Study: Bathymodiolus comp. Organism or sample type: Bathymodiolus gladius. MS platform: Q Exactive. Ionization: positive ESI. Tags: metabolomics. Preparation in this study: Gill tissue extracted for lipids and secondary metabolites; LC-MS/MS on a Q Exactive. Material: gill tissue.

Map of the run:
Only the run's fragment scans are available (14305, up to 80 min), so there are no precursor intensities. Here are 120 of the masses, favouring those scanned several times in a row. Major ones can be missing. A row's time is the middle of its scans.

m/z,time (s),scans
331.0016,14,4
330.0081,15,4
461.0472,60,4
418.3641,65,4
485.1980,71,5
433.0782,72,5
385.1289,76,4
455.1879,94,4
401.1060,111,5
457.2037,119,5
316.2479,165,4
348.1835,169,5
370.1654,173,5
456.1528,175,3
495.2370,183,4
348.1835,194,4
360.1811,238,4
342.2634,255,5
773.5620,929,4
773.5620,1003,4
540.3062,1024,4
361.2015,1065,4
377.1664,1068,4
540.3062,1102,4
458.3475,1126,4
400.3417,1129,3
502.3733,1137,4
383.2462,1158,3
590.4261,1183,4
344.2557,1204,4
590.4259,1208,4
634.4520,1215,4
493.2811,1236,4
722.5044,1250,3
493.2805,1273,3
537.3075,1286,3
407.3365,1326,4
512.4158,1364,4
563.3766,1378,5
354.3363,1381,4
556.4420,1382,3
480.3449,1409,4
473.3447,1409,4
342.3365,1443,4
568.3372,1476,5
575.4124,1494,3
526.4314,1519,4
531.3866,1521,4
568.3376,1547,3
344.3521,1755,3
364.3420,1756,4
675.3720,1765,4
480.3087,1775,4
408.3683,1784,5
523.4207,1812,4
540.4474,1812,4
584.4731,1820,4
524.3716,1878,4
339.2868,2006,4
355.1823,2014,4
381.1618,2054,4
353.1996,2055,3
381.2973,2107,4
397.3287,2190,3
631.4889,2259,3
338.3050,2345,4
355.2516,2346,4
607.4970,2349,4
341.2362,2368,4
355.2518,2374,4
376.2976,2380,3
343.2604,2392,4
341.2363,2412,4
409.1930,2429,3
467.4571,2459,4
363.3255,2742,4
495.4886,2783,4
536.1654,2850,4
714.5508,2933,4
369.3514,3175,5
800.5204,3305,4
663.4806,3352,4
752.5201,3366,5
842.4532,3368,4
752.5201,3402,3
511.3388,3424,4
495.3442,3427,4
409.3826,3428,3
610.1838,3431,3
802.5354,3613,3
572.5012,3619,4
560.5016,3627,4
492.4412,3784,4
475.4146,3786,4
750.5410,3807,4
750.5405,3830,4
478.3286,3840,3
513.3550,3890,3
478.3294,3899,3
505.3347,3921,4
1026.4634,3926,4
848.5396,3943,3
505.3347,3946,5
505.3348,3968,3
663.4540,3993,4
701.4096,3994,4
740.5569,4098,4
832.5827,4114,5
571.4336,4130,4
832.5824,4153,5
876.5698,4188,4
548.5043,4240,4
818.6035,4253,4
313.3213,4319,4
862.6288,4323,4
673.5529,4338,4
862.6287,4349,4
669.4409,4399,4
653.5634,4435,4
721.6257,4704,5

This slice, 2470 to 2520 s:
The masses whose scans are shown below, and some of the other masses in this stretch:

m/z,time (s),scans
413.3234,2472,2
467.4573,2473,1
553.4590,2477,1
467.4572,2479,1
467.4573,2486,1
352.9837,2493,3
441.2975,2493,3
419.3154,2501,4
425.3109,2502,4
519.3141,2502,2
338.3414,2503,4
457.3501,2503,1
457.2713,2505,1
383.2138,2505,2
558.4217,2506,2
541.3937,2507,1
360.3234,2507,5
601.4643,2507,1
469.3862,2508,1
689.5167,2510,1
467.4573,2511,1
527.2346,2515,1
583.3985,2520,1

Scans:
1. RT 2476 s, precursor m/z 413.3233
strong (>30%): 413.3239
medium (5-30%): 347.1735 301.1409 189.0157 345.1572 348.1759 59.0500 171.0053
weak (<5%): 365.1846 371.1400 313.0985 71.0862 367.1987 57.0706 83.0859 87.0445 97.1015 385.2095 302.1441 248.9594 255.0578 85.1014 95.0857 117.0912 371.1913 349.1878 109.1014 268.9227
Small ions: 97.1015 C7H13+, 87.0445 C4H7O2+, 83.0859 C6H11+, 71.0862 C5H11+, 57.0706 C4H9+. Formula: undetermined. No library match.

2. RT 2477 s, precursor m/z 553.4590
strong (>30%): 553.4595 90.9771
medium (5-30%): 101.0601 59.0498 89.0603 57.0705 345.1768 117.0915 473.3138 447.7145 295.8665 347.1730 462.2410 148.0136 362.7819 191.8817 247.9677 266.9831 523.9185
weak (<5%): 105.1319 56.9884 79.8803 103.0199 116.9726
Small ions: 117.0915 C6H13O2+, 101.0601 C5H9O2+, 89.0603 C4H9O2+, 59.0498 C3H7O+, 57.0705 C4H9+. Commonly read as 89.0603 (polyethylene glycol unit), though other structures fit. Formula: undetermined. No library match.

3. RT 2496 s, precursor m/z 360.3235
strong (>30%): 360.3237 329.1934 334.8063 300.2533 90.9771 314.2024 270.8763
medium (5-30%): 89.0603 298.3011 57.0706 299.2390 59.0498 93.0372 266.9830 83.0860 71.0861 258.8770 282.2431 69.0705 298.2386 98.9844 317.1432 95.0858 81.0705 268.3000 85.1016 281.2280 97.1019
Tentative composition C22H43NNaO+. This ion alone may not settle the call.

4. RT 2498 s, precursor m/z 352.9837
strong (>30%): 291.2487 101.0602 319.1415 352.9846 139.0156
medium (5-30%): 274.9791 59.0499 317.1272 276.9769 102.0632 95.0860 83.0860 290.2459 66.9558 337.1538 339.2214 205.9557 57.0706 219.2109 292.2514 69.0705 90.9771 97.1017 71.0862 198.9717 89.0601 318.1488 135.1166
Small ions: 101.0602 C5H9O2+, 97.1017 C7H13+, 95.0860 C7H11+, 83.0860 C6H11+, 69.0705 C5H9+. Formula: undetermined. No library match.

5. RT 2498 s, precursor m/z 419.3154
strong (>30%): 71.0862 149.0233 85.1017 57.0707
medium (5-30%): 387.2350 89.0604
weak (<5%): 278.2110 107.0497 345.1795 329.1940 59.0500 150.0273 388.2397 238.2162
Small ions: 89.0604 C4H9O2+, 85.1017 C6H13+, 71.0862 C5H11+. Formula: undetermined. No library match.

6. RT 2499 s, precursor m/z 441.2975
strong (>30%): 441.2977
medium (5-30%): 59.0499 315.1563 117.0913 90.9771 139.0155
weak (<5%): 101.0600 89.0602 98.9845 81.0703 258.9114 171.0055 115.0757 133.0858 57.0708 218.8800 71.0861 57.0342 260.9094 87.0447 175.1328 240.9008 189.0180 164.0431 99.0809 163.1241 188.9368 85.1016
[M+Na]+ of C26H42O4; a weak lead is Diisononyl phthalate, CC(C)CCCCCCOC(=O)c1ccccc1C(=O)OCCCCCCC(C)C or something close to it. (p = 0.56)

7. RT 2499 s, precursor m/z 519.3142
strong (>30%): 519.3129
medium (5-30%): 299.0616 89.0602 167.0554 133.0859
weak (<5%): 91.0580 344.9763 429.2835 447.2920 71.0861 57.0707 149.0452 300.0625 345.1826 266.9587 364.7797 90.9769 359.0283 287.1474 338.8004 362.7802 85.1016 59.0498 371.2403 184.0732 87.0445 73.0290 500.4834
Reads as siloxane background ion. (p = 0.95)

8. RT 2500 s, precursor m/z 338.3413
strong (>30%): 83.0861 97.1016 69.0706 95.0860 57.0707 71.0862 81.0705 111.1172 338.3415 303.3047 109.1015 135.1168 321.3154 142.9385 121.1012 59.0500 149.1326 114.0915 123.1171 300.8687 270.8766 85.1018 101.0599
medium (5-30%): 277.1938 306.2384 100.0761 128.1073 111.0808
Mass differences fit NH3 to 321.3154, H2O + NH3 to 303.3047. Assigned ions: 97.1016 C7H13+, 83.0861 C6H11+. A weak lead: FA 22:1 amide, C22H43NO, [M+H]+. (p = 0.56)

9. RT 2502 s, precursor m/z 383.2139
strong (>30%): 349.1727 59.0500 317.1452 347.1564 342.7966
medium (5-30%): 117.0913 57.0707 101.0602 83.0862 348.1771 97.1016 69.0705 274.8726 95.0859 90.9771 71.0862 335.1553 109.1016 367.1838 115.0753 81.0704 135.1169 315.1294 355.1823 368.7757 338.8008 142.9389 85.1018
Mass differences fit H2O + NH3 to 348.1771. Small ions: 117.0913 C6H13O2+, 101.0602 C5H9O2+, 97.1016 C7H13+, 83.0862 C6H11+, 69.0705 C5H9+. Formula: undetermined. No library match.

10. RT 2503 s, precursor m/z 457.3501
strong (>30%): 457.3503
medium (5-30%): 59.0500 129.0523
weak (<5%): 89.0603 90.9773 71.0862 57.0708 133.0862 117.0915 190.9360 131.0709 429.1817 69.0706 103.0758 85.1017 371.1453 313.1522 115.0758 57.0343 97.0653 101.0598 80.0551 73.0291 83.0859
Small ions: 133.0862 C6H13O3+, 131.0709 C6H11O3+, 117.0915 C6H13O2+, 89.0603 C4H9O2+, 71.0862 C5H11+. Commonly read as 133.0862 (polyethylene glycol unit), 89.0603 (polyethylene glycol unit), though other structures fit. Formula: undetermined. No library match.

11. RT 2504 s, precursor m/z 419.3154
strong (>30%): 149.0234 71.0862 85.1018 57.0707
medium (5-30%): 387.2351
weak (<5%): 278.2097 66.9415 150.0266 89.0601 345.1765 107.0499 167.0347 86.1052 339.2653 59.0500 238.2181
Ranked ion formulas (unconfirmed): C26H43O4+, score 0.89. The first would be C26H42O4 as [M+H]+. Assuming C26H43O4+: fragment formulas: 149.0234 C8H5O3+, 85.1018 C6H13+, 71.0862 C5H11+, 57.0707 C4H9+. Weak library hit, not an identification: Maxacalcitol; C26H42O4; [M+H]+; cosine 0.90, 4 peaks.

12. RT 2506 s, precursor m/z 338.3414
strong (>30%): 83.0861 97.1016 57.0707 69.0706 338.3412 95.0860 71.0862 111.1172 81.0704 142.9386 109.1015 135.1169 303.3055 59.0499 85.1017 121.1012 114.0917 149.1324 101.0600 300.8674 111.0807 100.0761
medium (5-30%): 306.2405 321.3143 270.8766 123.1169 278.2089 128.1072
Mass differences fit H2O + NH3 to 303.3055. Assigned product ions: 97.1016 C7H13+, 83.0861 C6H11+. A weak lead: FA 22:1 amide, C22H43NO, [M+H]+. (p = 0.56)

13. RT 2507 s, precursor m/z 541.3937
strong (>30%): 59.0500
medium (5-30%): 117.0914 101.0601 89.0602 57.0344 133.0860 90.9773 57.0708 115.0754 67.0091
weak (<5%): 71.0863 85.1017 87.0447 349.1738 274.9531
Fragments: 133.0860 C6H13O3+, 117.0914 C6H13O2+, 101.0601 C5H9O2+, 89.0602 C4H9O2+, 59.0500 C3H7O+, 57.0344 C3H5O+. Tentatively PPG (9), CC(O)COC(C)COC(C)COC(C)COC(C)COC(C)COC(C)COC(C)COC(C)CO (C27H56O10, [M+H]+). (p = 0.62). Class: Organooxygen compounds.
Candidates for C27H56O10 [M+H]+, with the chance of each:
PPG (9), CC(O)COC(C)COC(C)COC(C)COC(C)COC(C)COC(C)COC(C)COC(C)CO, p=62%
other, p=38%

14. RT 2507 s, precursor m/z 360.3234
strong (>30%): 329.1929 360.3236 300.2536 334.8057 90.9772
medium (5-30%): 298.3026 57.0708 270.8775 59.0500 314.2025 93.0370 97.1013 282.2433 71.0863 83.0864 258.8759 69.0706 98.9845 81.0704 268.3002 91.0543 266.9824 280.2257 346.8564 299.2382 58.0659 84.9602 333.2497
Ion formula C22H43NNaO+; adduct and structure open. This ion alone may not settle the call.

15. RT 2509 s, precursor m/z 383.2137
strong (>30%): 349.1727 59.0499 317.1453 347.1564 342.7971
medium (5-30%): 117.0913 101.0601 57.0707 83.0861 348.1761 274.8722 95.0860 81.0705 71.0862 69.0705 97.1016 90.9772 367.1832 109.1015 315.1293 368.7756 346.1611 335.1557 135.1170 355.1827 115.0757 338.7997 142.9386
Mass differences fit C2H4 to 355.1827. Small ions: 117.0913 C6H13O2+, 101.0601 C5H9O2+, 95.0860 C7H11+, 83.0861 C6H11+, 81.0705 C6H9+. Formula: undetermined. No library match.

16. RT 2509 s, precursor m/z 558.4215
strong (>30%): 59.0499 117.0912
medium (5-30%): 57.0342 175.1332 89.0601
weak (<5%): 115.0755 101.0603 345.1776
Fragment formulas: 175.1332 C9H19O3+, 117.0912 C6H13O2+, 59.0499 C3H7O+, 57.0342 C3H5O+. Tentatively PPG (9), CC(O)COC(C)COC(C)COC(C)COC(C)COC(C)COC(C)COC(C)COC(C)CO (C27H56O10, [M+NH4]+). (p = 0.58). Class: Organooxygen compounds.
Candidates for C27H56O10 [M+NH4]+, with the chance of each:
PPG (9), CC(O)COC(C)COC(C)COC(C)COC(C)COC(C)COC(C)COC(C)COC(C)CO, p=58%
other, p=42%

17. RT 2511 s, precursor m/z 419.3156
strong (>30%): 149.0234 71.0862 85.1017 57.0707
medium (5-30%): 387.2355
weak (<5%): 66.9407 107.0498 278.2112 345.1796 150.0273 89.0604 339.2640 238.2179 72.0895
Ranked ion formulas (unconfirmed): C26H43O4+, score 0.87. The first would be C26H42O4 as [M+H]+. Assuming C26H43O4+: assigned ions: 149.0234 C8H5O3+, 85.1017 C6H13+, 71.0862 C5H11+, 57.0707 C4H9+. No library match.

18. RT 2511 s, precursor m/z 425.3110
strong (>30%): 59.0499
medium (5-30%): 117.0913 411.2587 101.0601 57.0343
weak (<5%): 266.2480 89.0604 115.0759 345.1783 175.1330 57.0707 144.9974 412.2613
Fragment formulas: 117.0913 C6H13O2+, 59.0499 C3H7O+. [M+H]+ of C21H44O8; probably PPG (7), CC(O)COC(C)COC(C)COC(C)COC(C)COC(C)COC(C)CO or a near isomer. (p = 0.85). Class: Organooxygen compounds.
Candidates for C21H44O8 [M+H]+, with the chance of each:
PPG (7), CC(O)COC(C)COC(C)COC(C)COC(C)COC(C)COC(C)CO, p=33%
CC(O)COCC(C)OCC(C)OCC(C)OCC(C)OCC(C)OCC(C)O, p=6%
other, p=61%

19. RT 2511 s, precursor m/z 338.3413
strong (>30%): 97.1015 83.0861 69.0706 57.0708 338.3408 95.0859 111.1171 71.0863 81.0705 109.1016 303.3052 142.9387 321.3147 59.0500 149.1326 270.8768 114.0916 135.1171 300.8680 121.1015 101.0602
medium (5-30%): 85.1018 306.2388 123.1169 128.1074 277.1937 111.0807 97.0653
Mass differences fit H2O + NH3 to 303.3052. Small ions: 111.1171 C8H15+, 97.1015 C7H13+, 95.0859 C7H11+, 83.0861 C6H11+, 71.0863 C5H11+. Formula: undetermined. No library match.

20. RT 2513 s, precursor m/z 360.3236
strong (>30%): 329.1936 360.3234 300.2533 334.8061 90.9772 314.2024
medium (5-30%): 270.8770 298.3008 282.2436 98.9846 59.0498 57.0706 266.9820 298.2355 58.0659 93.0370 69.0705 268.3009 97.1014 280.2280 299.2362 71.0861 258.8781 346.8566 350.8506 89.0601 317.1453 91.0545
Ion formula C22H43NNaO+; adduct and structure open. This ion alone may not settle the call.

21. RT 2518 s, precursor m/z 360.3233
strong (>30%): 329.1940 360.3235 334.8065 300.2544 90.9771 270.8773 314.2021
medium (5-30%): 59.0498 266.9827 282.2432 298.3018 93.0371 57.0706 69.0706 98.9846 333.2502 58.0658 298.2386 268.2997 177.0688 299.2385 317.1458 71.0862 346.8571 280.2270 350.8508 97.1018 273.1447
Ion formula C22H43NNaO+; adduct and structure open. This ion alone may not settle the call.

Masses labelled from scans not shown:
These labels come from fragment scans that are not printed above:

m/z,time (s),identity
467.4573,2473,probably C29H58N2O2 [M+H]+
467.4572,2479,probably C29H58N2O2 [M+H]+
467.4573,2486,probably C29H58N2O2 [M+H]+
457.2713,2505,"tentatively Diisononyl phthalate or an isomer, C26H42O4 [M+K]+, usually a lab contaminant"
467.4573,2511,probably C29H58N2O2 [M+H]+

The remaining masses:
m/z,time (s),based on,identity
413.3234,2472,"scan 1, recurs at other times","unlabelled (perhaps background, or a peak's tail)"
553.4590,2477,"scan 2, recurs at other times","unlabelled (perhaps background, or a peak's tail)"
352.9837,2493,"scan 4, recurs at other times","unlabelled (perhaps background, or a peak's tail)"
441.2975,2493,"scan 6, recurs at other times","tentatively Diisononyl phthalate or an isomer, C26H42O4 [M+Na]+, usually a lab contaminant (perhaps background, or a peak's tail)"
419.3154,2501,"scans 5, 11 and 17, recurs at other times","unlabelled (perhaps background, or a peak's tail)"
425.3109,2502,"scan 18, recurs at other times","likely PPG (7) or an isomer, C21H44O8 [M+H]+, usually a lab contaminant (perhaps background, or a peak's tail)"
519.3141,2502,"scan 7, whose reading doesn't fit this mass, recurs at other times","unlabelled (perhaps background, or a peak's tail)"
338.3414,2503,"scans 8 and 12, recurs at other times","tentatively FA 22:1 amide, C22H43NO [M+H]+, usually a lab contaminant (perhaps background, or a peak's tail)"
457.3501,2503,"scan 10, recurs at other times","unlabelled (perhaps background, or a peak's tail)"
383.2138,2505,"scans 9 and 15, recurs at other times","unlabelled (perhaps background, or a peak's tail)"
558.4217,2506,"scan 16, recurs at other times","tentatively PPG (9), C27H56O10 [M+NH4]+, usually a lab contaminant (perhaps background, or a peak's tail)"
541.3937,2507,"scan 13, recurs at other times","tentatively PPG (9), C27H56O10 [M+H]+, usually a lab contaminant (perhaps background, or a peak's tail)"
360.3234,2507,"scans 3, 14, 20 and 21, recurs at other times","tentatively C22H43NNaO+ (perhaps background, or a peak's tail)"
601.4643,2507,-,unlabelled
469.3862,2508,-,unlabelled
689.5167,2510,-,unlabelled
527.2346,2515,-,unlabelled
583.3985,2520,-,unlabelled